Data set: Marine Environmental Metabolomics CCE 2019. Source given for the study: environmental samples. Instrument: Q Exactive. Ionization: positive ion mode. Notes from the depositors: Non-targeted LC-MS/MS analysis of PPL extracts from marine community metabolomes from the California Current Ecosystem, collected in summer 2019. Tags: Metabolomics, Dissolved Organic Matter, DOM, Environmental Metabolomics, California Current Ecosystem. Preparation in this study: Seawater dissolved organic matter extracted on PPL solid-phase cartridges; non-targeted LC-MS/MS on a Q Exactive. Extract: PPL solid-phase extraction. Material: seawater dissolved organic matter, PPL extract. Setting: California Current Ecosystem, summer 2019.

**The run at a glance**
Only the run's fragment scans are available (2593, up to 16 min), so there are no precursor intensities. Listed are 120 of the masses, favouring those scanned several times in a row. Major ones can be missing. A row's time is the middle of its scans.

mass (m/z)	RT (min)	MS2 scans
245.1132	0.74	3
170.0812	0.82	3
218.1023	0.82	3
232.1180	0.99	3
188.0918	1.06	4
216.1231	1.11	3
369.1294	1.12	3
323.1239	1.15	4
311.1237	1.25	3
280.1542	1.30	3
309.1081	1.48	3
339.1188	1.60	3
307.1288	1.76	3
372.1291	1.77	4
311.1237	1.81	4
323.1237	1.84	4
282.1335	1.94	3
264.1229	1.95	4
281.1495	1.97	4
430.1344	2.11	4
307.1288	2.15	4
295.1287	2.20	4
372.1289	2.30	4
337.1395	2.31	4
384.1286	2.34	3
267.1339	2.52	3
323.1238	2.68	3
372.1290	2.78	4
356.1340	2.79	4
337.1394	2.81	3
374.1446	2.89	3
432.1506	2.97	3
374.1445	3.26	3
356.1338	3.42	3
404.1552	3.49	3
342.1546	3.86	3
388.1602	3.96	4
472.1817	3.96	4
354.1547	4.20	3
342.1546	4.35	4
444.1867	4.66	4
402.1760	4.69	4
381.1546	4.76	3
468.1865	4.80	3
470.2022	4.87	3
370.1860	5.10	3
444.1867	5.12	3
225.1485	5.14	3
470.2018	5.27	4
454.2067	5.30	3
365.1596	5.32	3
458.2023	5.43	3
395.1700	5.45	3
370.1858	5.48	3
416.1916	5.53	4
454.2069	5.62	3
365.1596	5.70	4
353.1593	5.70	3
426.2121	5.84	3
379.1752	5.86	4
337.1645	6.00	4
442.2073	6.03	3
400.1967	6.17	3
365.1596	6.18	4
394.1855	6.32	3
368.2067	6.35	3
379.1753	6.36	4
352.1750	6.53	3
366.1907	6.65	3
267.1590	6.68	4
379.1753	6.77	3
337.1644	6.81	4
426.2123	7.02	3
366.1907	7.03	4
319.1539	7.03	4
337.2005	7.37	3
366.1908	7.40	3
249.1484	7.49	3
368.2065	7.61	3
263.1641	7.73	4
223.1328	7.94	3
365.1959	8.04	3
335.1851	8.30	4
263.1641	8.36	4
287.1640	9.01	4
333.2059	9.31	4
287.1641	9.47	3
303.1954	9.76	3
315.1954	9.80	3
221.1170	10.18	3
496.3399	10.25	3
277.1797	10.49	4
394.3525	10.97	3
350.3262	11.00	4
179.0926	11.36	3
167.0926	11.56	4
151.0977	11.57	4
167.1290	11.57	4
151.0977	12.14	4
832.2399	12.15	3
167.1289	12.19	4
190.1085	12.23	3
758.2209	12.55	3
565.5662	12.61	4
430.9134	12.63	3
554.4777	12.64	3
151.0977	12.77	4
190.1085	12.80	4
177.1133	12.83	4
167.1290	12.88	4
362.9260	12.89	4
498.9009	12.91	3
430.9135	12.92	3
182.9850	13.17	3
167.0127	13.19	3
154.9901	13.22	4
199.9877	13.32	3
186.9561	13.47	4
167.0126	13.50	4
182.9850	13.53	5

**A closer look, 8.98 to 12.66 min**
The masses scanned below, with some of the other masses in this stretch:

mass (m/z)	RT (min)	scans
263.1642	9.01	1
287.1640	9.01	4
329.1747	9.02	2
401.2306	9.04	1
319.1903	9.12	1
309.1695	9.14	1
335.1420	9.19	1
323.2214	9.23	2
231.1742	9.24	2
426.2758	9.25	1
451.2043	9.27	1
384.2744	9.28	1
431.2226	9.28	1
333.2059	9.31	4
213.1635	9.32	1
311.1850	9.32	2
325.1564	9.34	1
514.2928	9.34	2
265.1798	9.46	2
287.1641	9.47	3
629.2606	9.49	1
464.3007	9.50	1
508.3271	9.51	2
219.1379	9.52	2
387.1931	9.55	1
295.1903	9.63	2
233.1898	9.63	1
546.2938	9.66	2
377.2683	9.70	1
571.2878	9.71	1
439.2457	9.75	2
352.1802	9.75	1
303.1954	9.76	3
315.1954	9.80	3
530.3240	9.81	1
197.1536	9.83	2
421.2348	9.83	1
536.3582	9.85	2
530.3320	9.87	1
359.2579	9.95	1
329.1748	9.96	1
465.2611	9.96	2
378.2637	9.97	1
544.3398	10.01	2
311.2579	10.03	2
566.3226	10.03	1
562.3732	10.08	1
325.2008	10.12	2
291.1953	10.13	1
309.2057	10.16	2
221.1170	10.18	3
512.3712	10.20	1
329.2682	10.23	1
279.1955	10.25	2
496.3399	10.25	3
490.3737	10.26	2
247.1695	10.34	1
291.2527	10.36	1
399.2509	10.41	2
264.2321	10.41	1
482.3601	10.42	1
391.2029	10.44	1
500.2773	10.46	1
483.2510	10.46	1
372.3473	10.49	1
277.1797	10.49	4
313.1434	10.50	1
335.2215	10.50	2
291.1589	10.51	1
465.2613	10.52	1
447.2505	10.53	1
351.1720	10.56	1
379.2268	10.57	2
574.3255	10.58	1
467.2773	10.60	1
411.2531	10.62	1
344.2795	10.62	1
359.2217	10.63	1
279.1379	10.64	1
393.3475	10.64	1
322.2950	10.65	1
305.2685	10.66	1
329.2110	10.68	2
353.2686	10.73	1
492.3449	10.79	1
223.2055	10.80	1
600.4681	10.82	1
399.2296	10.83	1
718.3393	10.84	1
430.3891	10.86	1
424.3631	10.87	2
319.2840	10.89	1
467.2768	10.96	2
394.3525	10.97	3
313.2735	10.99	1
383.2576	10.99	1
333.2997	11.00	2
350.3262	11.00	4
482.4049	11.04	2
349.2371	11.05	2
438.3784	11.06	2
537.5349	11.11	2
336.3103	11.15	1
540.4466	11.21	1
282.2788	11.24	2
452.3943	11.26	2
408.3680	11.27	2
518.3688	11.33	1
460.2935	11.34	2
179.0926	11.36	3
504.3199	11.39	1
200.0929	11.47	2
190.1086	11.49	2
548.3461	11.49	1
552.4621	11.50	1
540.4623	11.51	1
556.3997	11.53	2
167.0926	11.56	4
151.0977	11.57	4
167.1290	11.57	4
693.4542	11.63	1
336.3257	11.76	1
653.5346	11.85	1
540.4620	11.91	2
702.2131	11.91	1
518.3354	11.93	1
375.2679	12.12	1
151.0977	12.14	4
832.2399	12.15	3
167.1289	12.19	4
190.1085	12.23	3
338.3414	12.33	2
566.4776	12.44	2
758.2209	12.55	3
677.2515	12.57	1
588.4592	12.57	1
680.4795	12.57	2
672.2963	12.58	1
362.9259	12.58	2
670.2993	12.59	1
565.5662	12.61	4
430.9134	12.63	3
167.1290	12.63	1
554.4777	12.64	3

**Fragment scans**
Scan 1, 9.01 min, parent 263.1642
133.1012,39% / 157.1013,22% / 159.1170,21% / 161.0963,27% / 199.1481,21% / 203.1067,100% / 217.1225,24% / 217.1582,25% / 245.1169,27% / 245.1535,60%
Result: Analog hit: parthenolide | C=C1C(=O)OC2C1CCC(C)=CCCC1(C)OC21 | [M+H]+ | delta +14.0157 | +CH2. Ion C16H23O3+, neutral C16H22O3. Most simply one more CH2 (methylated form or homolog), position undetermined. The link is tentative.

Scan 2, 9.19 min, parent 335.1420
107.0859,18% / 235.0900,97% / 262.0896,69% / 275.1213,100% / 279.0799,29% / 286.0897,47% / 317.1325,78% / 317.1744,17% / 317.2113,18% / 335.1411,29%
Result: Formula only (level 4): C17H22N2O3S, [M+H]+.

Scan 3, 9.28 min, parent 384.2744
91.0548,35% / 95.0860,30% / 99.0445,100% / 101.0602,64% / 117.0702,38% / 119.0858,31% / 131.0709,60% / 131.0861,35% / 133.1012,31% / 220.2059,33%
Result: Composition C21H38NO5+; not identified further. (p = 0.99)

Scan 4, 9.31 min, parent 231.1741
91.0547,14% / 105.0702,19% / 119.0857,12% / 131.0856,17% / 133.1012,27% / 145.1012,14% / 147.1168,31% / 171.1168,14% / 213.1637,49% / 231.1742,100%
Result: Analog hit: 5-hydroxyculmorin | CC1(C)C(O)CCC2(C)C3C(O)CC2(C)C(O)C31 | [M+H-2H2O]+ | delta +12.0000 | +C. That gives C16H23O+. The formula is firmer than the structure.

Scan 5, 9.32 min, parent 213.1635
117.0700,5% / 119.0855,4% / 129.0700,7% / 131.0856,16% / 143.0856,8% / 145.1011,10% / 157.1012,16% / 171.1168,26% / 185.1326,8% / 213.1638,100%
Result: Composition C16H21+; not identified further. (p = 1.00)

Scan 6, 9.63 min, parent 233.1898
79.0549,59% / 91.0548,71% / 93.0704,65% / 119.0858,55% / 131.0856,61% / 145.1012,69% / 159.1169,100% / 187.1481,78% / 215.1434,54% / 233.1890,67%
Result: Composition C16H25O+; not identified further. (p = 1.00)

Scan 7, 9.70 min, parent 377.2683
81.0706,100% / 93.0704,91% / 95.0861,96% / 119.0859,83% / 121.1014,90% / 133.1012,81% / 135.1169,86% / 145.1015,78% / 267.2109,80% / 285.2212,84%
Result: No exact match. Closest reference: 7-hydroxy-10-(hydroxymethyl)-4,8,11,15-tetramethylbicyclo[11.2.0]pentadeca-4,8,14-trien-6-one, CC1=CC(=O)C(O)C(C)=CC(CO)C(C)CC2C=C(C)C2CC1 ([M+H]+ 319.2268), shifted by +58.0419 (+C3H6O). Ion C23H37O4+, neutral C23H36O4. The formula is firmer than the structure.

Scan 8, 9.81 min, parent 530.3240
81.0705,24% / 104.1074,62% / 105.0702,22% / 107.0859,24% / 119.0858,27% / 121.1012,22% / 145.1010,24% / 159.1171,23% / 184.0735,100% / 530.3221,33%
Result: Lipid: LPC 19:4 (C27H48NO7P, [M+H]+). The chain is known only by its carbons and double bonds.

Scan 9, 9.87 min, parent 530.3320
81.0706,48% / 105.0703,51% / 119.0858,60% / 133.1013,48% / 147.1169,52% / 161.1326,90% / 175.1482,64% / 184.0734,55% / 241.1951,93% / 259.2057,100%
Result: Level 4: C27H48NO9+.

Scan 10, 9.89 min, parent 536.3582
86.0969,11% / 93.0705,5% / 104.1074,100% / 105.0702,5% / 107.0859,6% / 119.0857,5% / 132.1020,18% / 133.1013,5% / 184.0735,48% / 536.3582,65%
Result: The ion is best explained as C30H50NO7+.

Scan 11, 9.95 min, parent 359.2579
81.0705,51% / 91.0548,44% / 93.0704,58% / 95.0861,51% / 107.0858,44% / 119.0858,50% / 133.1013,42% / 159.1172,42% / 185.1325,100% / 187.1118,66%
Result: Composition C23H35O3+; not identified further. (p = 1.00)

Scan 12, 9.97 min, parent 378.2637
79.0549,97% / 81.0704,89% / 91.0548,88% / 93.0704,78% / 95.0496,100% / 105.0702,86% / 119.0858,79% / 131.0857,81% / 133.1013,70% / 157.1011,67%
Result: Composition C22H36NO4+; not identified further. (p = 1.00)

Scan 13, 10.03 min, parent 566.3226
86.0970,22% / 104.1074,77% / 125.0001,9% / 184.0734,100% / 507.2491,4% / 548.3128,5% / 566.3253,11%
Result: Composition C28H50NNaO7P+; not identified further. (p = 0.98) Class: Glycerophospholipids.

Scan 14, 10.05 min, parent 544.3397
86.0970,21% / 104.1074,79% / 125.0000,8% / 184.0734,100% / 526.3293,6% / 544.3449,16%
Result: lysophosphatidylcholine; LPC 20:4; C28H50NO7P; [M+H]+. Double-bond position and branching are not determined.

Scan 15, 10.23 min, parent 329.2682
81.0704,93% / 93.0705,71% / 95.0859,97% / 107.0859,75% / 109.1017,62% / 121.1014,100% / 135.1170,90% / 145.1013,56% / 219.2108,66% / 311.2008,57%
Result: Composition C19H37O4+; not identified further. (p = 1.00) Class: Glycerolipids.

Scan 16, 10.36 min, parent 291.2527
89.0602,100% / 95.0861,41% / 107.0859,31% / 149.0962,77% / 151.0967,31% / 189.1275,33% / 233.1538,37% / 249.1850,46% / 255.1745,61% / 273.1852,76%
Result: Tentatively 2-[2-(2-decoxyethoxy)ethoxy]ethanol, CCCCCCCCCCOCCOCCOCCO or a related isomer (C16H34O4, [M+H]+).

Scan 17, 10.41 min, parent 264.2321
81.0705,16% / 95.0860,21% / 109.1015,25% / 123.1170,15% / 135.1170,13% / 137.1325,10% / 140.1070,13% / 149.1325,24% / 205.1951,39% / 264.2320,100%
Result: Ion C17H30NO+, likely [M+H]+ of C17H29NO; structure open. (p = 0.92). Class: Prenol lipids.
Ranked candidates for C17H29NO [M+H]+:
- N-[(2E,6E)-3,7,11-trimethyldodeca-2,6,10-trienyl]acetamide, CC(=O)NCC=C(C)CCC=C(C)CCC=C(C)C (0.41)
- not listed (0.59)

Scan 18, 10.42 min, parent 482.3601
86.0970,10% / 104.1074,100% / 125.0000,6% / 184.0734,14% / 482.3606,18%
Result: Likely the lipid LPC O-16:0 (C24H52NO6P, [M+H]+). (p = 0.84)

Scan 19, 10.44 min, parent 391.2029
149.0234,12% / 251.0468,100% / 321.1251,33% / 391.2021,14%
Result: Ion C22H32O4P+, likely [M+H]+ of C22H31O4P; structure open. (p = 0.99). Class: Organic phosphoric acids and derivatives.
Ranked candidates for C22H31O4P [M+H]+:
- bis[4-(2-methylbutan-2-yl)phenyl] hydrogen phosphate, CCC(C)(C)c1ccc(OP(=O)(O)Oc2ccc(C(C)(C)CC)cc2)cc1 (0.11)
- not listed (0.89)

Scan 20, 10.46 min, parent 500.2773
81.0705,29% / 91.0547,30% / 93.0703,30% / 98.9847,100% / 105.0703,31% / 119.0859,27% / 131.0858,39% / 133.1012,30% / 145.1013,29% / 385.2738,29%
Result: Composition C25H43NO7P+; not identified further. (p = 0.94) Class: Glycerophospholipids.

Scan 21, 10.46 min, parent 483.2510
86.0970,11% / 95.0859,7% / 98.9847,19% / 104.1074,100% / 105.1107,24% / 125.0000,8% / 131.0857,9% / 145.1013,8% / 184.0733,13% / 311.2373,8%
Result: Small ions: 131.0857 C10H11+, 104.1074 C5H14NO+, 95.0859 C7H11+, 86.0970 C5H12N+. No formula scored well. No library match.

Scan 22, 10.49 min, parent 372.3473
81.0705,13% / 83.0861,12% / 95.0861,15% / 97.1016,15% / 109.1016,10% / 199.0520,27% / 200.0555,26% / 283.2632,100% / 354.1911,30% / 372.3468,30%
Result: Ion formula probably C22H46NO3+. (p = 0.79)

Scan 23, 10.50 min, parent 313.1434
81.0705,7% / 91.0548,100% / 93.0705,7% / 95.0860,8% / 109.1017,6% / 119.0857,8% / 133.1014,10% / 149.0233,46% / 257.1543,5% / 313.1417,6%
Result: [M+H]+ of C19H20O4; probably Benzyl butyl phthalate, CCCCOC(=O)c1ccccc1C(=O)OCc1ccccc1 or a near isomer. (p = 0.80). Class: Benzene and substituted derivatives.
Ranked candidates for C19H20O4 [M+H]+:
- Benzyl butyl phthalate, CCCCOC(=O)c1ccccc1C(=O)OCc1ccccc1 (0.27)
- Neopentyl glycol dibenzoate, CC(C)(COC(=O)c1ccccc1)COC(=O)c1ccccc1 (0.11)
- not listed (0.62)

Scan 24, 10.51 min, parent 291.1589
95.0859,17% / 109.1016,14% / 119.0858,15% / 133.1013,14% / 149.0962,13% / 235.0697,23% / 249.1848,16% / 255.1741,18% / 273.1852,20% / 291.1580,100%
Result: Small ions: 149.0962 C10H13O+, 119.0858 C9H11+, 109.1016 C8H13+, 95.0859 C7H11+. No formula scored well. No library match.

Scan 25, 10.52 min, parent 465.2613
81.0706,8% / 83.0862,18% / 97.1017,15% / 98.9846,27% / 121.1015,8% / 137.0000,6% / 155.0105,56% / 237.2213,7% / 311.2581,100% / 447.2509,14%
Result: Ion formula probably C22H42O8P+. (p = 0.81) Class: Glycerophospholipids.

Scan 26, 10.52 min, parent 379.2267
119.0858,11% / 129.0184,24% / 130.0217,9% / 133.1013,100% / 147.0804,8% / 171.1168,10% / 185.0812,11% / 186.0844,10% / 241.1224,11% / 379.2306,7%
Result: Ion formula probably C25H31O3+. (p = 0.59)

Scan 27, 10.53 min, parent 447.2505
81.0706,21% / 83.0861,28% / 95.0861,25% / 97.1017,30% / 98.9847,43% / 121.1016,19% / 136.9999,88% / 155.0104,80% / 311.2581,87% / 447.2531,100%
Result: Ion formula probably C22H40O7P+. (p = 0.78) Class: Glycerophospholipids.

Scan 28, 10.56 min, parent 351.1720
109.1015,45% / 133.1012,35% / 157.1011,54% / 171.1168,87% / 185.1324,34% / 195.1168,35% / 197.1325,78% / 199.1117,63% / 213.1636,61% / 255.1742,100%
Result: Small ions: 109.1015 C8H13+. No formula scored well. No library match.

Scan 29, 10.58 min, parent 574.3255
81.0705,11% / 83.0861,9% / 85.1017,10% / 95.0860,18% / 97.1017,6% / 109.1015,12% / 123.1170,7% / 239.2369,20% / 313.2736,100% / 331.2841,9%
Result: Composition C25H52NO11S+; not identified further.

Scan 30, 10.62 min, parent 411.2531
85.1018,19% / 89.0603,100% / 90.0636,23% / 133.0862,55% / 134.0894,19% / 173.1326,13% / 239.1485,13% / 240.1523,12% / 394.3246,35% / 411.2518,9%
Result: Composition C26H35O4+; not identified further. This scan alone may not settle the call. (p = 0.92)

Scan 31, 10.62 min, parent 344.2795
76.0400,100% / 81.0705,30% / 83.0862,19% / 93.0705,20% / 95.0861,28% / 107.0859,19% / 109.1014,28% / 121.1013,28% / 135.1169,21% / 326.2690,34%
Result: Composition C19H38NO4+; not identified further. (p = 1.00) Class: Carboxylic acids and derivatives.

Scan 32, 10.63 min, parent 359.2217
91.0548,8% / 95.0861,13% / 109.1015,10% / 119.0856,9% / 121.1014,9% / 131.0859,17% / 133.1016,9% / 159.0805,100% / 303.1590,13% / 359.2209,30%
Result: Composition C22H31O4+; not identified further. (p = 1.00)

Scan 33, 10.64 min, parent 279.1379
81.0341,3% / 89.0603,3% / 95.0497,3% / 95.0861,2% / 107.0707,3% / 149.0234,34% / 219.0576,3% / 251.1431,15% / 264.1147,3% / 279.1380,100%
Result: Mass differences fit CO to 251.1431. Ion formula probably C19H19O2+.

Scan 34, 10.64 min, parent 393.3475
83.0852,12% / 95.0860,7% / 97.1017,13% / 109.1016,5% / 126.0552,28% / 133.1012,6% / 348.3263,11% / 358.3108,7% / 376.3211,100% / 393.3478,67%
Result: Composition C24H45N2O2+; not identified further. (p = 1.00)

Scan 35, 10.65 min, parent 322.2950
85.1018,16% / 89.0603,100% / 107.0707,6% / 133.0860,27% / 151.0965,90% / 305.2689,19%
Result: Mass differences fit NH3 to 305.2689. Tentatively 2-[2-(2-undecoxyethoxy)ethoxy]ethanol, CCCCCCCCCCCOCCOCCOCCO or a related isomer (C17H36O4, [M+NH4]+). (p = 0.69) Class: Organooxygen compounds.

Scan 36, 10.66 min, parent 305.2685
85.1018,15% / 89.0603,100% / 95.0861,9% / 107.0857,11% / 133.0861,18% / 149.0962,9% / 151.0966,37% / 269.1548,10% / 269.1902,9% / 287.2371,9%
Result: Appears at about the same time as scan 35, and the two masses fit one molecule, C17H36O4, as [M+NH4]+ there and [M+H]+ here. Tentatively 2-[2-(2-undecoxyethoxy)ethoxy]ethanol, CCCCCCCCCCCOCCOCCOCCO or a related isomer (C17H36O4, [M+H]+). (p = 0.64) Class: Organooxygen compounds.

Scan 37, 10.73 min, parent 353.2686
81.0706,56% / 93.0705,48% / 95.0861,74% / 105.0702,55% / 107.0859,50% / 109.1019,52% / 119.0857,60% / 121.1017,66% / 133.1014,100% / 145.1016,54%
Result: Level 3: related to the [M+H]+ ion of methyl (2E,4E,8E)-7,13-dihydroxy-4,8,12-trimethyltetradeca-2,4,8-trienoate, COC(=O)C=CC(C)=CCC(O)C(C)=CCCC(C)C(C)O, with +C3H6 (+42.0470 Da). So [M+H]+ of C21H36O4. The scaffold is a hypothesis.

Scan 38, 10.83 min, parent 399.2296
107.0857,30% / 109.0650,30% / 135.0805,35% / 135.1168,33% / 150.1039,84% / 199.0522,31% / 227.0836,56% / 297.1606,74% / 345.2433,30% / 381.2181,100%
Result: Small ions: 135.1168 C10H15+, 135.0805 C9H11O+, 109.0650 C7H9O+, 107.0857 C8H11+. No formula scored well. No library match.

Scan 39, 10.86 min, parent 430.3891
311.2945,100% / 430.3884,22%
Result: Composition C25H52NO4+; not identified further. (p = 0.93) Class: Fatty Acyls.

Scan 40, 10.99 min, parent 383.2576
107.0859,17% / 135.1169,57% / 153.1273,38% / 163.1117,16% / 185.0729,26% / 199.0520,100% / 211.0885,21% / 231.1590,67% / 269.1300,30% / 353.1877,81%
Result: Ion formula probably C25H35O3+. Some main peaks are unassigned, so the spectrum may be mixed.

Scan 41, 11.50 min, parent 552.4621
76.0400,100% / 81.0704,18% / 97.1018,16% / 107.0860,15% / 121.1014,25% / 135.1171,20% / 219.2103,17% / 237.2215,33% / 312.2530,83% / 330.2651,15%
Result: Tentatively CC(C)CCCCCCCC=CCCC(=O)OC(CCCCCCCCCCC(C)C)CC(=O)NCC(=O)O or a related isomer (C33H61NO5, [M+H]+). (p = 0.51). Class: Carboxylic acids and derivatives.
Ranked candidates for C33H61NO5 [M+H]+:
- CC(C)CCCCCCCC=CCCC(=O)OC(CCCCCCCCCCC(C)C)CC(=O)NCC(=O)O (0.21)
- 2-[8-[(Z)-pentadec-9-enoyl]oxyhexadecanoylamino]acetic acid, CCCCCC=CCCCCCCCC(=O)OC(CCCCCCCC)CCCCCCC(=O)NCC(=O)O (0.07)
- not listed (0.72)

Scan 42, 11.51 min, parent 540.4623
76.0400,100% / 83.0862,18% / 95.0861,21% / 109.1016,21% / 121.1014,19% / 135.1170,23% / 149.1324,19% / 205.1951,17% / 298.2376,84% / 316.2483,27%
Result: Tentatively CC(C)CCCCCCCCCCCC(=O)OC(CCCCCCCCCC(C)C)CC(=O)NCC(=O)O or a related isomer (C32H61NO5, [M+H]+). (p = 0.52). Class: Carboxylic acids and derivatives.
Ranked candidates for C32H61NO5 [M+H]+:
- CC(C)CCCCCCCCCCCC(=O)OC(CCCCCCCCCC(C)C)CC(=O)NCC(=O)O (0.36)
- 2-(8-pentadecanoyloxypentadecanoylamino)acetic acid, CCCCCCCCCCCCCCC(=O)OC(CCCCCCC)CCCCCCC(=O)NCC(=O)O (0.06)
- CC(C)CCCCCCCCCCC(=O)OC(CCCCCCCCCCC(C)C)CC(=O)NCC(=O)O (0.04)
- not listed (0.54)

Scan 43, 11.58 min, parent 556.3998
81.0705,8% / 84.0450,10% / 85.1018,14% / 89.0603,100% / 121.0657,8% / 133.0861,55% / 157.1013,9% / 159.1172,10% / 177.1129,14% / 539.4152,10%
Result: Ion C34H54NO5+, likely [M+H]+ of C34H53NO5; structure open. This scan alone may not settle the call. (p = 0.80)

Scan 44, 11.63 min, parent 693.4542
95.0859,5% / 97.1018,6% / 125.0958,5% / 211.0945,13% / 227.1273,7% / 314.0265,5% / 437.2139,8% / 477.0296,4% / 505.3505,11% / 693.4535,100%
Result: Ion formula probably C37H66NaO10+.

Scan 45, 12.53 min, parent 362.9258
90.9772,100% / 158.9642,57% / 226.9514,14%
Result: Reads as salt cluster ion. (p = 0.94)

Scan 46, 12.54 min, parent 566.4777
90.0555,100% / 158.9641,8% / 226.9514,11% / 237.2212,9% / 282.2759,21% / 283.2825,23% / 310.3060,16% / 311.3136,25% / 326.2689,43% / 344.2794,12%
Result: Ion C34H64NO5+, likely [M+H]+ of C34H63NO5; structure open.

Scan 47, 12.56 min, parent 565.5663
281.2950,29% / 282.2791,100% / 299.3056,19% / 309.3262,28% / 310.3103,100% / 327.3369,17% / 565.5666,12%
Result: [M+H]+ of C36H72N2O2; probably N-[2-(hexadecanoylamino)ethyl]octadecanamide, CCCCCCCCCCCCCCCCCC(=O)NCCNC(=O)CCCCCCCCCCCCCCC or a near isomer. (p = 0.73) Class: Fatty Acyls.

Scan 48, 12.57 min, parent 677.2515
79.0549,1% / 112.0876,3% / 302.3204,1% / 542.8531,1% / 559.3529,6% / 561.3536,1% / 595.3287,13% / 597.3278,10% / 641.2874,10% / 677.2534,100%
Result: Small ions: 112.0876 C5H10N3+, 79.0549 C6H7+. No formula scored well. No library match.

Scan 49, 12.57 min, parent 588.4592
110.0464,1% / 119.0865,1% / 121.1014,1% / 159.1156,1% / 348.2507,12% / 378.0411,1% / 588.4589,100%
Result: Ion formula probably C34H63NNaO5+. This scan alone may not settle the call.

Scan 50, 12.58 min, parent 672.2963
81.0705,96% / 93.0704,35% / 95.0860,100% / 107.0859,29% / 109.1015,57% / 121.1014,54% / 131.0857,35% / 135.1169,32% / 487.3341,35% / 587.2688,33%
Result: Small ions: 131.0857 C10H11+, 109.1015 C8H13+, 95.0860 C7H11+, 93.0704 C7H9+, 81.0705 C6H9+. No formula scored well. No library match.

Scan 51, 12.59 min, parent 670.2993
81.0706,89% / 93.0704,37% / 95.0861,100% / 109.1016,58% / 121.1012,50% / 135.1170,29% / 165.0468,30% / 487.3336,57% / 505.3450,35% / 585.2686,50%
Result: Small ions: 135.1170 C10H15+, 109.1016 C8H13+, 95.0861 C7H11+, 93.0704 C7H9+, 81.0706 C6H9+. No formula scored well. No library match.

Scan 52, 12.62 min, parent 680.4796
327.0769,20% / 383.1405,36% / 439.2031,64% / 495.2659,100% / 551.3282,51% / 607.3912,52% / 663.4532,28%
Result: Likely Tris(2,4-di-tert-butylphenyl)phosphate, CC(C)(C)c1ccc(OP(=O)(Oc2ccc(C(C)(C)C)cc2C(C)(C)C)Oc2ccc(C(C)(C)C)cc2C(C)(C)C)c(C(C)(C)C)c1 (C42H63O4P, [M+NH4]+).

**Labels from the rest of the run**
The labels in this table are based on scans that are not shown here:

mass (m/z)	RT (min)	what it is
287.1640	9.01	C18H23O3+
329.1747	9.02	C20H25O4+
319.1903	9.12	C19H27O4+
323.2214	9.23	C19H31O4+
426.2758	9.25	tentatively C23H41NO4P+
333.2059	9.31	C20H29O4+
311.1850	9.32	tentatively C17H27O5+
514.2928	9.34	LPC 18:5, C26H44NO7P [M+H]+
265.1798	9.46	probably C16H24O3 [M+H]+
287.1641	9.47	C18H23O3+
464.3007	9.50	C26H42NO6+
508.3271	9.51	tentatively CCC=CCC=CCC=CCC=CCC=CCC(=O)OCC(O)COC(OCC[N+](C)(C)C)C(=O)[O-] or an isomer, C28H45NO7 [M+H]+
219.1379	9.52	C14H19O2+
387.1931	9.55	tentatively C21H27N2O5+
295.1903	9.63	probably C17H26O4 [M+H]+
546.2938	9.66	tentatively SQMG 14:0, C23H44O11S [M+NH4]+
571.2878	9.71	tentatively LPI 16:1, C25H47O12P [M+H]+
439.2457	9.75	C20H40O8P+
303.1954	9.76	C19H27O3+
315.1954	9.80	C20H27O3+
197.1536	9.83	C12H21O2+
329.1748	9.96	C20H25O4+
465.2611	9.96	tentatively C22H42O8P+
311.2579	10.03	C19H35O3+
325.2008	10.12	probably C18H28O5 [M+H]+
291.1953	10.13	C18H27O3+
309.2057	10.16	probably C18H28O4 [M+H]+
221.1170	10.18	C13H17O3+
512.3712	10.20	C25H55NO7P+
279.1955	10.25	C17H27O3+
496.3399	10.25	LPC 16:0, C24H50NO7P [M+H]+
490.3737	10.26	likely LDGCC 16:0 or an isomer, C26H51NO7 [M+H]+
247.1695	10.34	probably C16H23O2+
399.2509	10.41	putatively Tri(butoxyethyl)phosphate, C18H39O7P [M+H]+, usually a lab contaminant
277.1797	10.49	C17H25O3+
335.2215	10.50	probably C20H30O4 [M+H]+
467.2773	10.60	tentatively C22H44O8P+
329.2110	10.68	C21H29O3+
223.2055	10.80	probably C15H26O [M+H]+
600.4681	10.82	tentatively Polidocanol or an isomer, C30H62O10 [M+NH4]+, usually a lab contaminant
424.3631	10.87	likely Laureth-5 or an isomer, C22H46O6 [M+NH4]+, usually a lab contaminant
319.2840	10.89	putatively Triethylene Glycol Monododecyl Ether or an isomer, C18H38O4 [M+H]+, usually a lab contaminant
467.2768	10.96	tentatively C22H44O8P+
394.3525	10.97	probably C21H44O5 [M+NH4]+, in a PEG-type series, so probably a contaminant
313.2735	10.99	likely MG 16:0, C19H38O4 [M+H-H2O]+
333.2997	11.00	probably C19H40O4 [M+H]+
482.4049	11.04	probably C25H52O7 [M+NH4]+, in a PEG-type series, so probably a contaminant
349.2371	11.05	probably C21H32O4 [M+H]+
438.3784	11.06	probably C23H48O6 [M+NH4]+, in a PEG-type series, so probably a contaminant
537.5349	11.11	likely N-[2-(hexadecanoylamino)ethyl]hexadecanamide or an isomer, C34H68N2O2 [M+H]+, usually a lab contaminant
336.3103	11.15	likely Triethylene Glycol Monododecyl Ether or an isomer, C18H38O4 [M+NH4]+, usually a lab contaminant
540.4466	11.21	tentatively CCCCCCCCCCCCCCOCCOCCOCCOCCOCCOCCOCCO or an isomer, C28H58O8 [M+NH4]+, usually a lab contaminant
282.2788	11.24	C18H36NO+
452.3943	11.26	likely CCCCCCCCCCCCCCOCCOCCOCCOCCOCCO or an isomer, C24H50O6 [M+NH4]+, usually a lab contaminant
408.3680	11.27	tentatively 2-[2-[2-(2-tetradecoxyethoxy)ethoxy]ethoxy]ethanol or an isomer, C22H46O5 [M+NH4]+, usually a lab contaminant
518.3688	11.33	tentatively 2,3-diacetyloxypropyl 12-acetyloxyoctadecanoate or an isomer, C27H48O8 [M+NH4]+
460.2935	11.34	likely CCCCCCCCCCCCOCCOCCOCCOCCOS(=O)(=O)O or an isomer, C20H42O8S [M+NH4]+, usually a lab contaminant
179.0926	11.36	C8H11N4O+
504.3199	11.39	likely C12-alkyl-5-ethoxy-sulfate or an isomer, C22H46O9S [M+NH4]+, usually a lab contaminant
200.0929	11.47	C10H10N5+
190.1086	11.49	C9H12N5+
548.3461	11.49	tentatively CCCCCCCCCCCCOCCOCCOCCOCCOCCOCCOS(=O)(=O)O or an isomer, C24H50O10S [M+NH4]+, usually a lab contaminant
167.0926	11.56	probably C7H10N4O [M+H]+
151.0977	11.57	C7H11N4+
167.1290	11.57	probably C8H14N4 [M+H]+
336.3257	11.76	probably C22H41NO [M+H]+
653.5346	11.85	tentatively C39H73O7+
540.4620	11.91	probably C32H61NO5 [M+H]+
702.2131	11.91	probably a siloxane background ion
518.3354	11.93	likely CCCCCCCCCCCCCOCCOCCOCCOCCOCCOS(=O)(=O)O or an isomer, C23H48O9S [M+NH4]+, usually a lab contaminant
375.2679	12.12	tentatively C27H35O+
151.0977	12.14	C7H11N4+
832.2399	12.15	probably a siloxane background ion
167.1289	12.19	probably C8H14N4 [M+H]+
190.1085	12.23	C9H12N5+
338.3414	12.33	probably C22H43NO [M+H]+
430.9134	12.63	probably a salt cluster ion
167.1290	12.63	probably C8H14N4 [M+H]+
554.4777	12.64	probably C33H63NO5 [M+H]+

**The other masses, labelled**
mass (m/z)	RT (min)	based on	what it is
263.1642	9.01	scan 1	probably C16H22O3 [M+H]+
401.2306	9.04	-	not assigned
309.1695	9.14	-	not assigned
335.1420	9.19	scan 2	probably C17H22N2O3S [M+H]+
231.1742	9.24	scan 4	C16H23O+
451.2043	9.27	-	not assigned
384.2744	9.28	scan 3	C21H38NO5+
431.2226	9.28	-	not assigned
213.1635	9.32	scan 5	C16H21+
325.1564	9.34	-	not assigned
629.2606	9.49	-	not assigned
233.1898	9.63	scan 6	C16H25O+
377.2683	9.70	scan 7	probably C23H36O4 [M+H]+
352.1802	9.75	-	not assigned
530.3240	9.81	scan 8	LPC 19:4, C27H48NO7P [M+H]+
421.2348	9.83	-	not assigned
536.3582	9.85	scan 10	C30H50NO7+
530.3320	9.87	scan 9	C27H48NO9+
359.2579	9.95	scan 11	C23H35O3+
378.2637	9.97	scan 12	C22H36NO4+
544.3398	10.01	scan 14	LPC 20:4, C28H50NO7P [M+H]+
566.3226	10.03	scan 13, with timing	probably [M+Na]+ of the molecule that gives 544.3398 (LPC 20:4)
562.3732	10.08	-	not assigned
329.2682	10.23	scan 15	C19H37O4+
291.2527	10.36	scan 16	tentatively 2-[2-(2-decoxyethoxy)ethoxy]ethanol or an isomer, C16H34O4 [M+H]+, usually a lab contaminant
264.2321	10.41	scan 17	probably C17H29NO [M+H]+
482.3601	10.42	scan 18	likely LPC O-16:0, C24H52NO6P [M+H]+
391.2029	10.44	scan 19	probably C22H31O4P [M+H]+
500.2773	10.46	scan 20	C25H43NO7P+
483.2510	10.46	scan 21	not assigned
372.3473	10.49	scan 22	tentatively C22H46NO3+
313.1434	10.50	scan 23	likely Benzyl butyl phthalate or an isomer, C19H20O4 [M+H]+, usually a lab contaminant
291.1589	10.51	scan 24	not assigned
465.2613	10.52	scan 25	tentatively C22H42O8P+
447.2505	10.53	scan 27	tentatively C22H40O7P+
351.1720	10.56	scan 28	not assigned
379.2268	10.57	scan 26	tentatively C25H31O3+
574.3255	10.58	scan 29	probably C25H52NO11S+
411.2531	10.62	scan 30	probably C26H35O4+
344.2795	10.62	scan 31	C19H38NO4+
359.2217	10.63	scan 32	C22H31O4+
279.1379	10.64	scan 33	tentatively C19H19O2+
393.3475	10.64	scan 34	C24H45N2O2+
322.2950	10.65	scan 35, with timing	probably [M+NH4]+ of the molecule that gives 305.2685 (tentatively 2-[2-(2-undecoxyethoxy)ethoxy]ethanol or an isomer), usually a lab contaminant
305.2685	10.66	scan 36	tentatively 2-[2-(2-undecoxyethoxy)ethoxy]ethanol or an isomer, C17H36O4 [M+H]+, usually a lab contaminant
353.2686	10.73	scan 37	probably C21H36O4 [M+H]+
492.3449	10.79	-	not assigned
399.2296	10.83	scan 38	not assigned
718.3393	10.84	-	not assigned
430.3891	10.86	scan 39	C25H52NO4+
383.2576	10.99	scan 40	tentatively C25H35O3+ (the spectrum may be mixed)
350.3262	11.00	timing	probably [M+NH4]+ of the molecule that gives 333.2997 (C19H40O4)
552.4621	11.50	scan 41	tentatively CC(C)CCCCCCCC=CCCC(=O)OC(CCCCCCCCCCC(C)C)CC(=O)NCC(=O)O or an isomer, C33H61NO5 [M+H]+
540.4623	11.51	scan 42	tentatively CC(C)CCCCCCCCCCCC(=O)OC(CCCCCCCCCC(C)C)CC(=O)NCC(=O)O or an isomer, C32H61NO5 [M+H]+
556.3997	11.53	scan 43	probably C34H53NO5 [M+H]+
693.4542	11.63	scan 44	tentatively C37H66NaO10+
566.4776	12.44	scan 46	probably C34H63NO5 [M+H]+
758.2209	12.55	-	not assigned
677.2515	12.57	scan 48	not assigned
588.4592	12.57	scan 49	tentatively C34H63NNaO5+
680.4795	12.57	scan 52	likely Tris(2,4-di-tert-butylphenyl)phosphate, C42H63O4P [M+NH4]+, usually a lab contaminant
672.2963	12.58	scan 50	not assigned
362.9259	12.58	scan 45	probably a salt cluster ion
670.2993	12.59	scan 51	not assigned
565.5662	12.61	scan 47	likely N-[2-(hexadecanoylamino)ethyl]octadecanamide or an isomer, C36H72N2O2 [M+H]+, usually a lab contaminant

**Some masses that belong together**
- At 10.01 min, 2 masses probably come from one molecule, LPC 20:4 (C28H50NO7P): 544.3398 [M+H]+ and 566.3226 [M+Na]+.
- At 10.66 min, 2 masses probably come from one molecule, tentatively 2-[2-(2-undecoxyethoxy)ethoxy]ethanol or an isomer (C17H36O4), usually a lab contaminant: 305.2685 [M+H]+ and 322.2950 [M+NH4]+.
- At 11.00 min, 2 masses probably come from one molecule, C19H40O4: 333.2997 [M+H]+ and 350.3262 [M+NH4]+.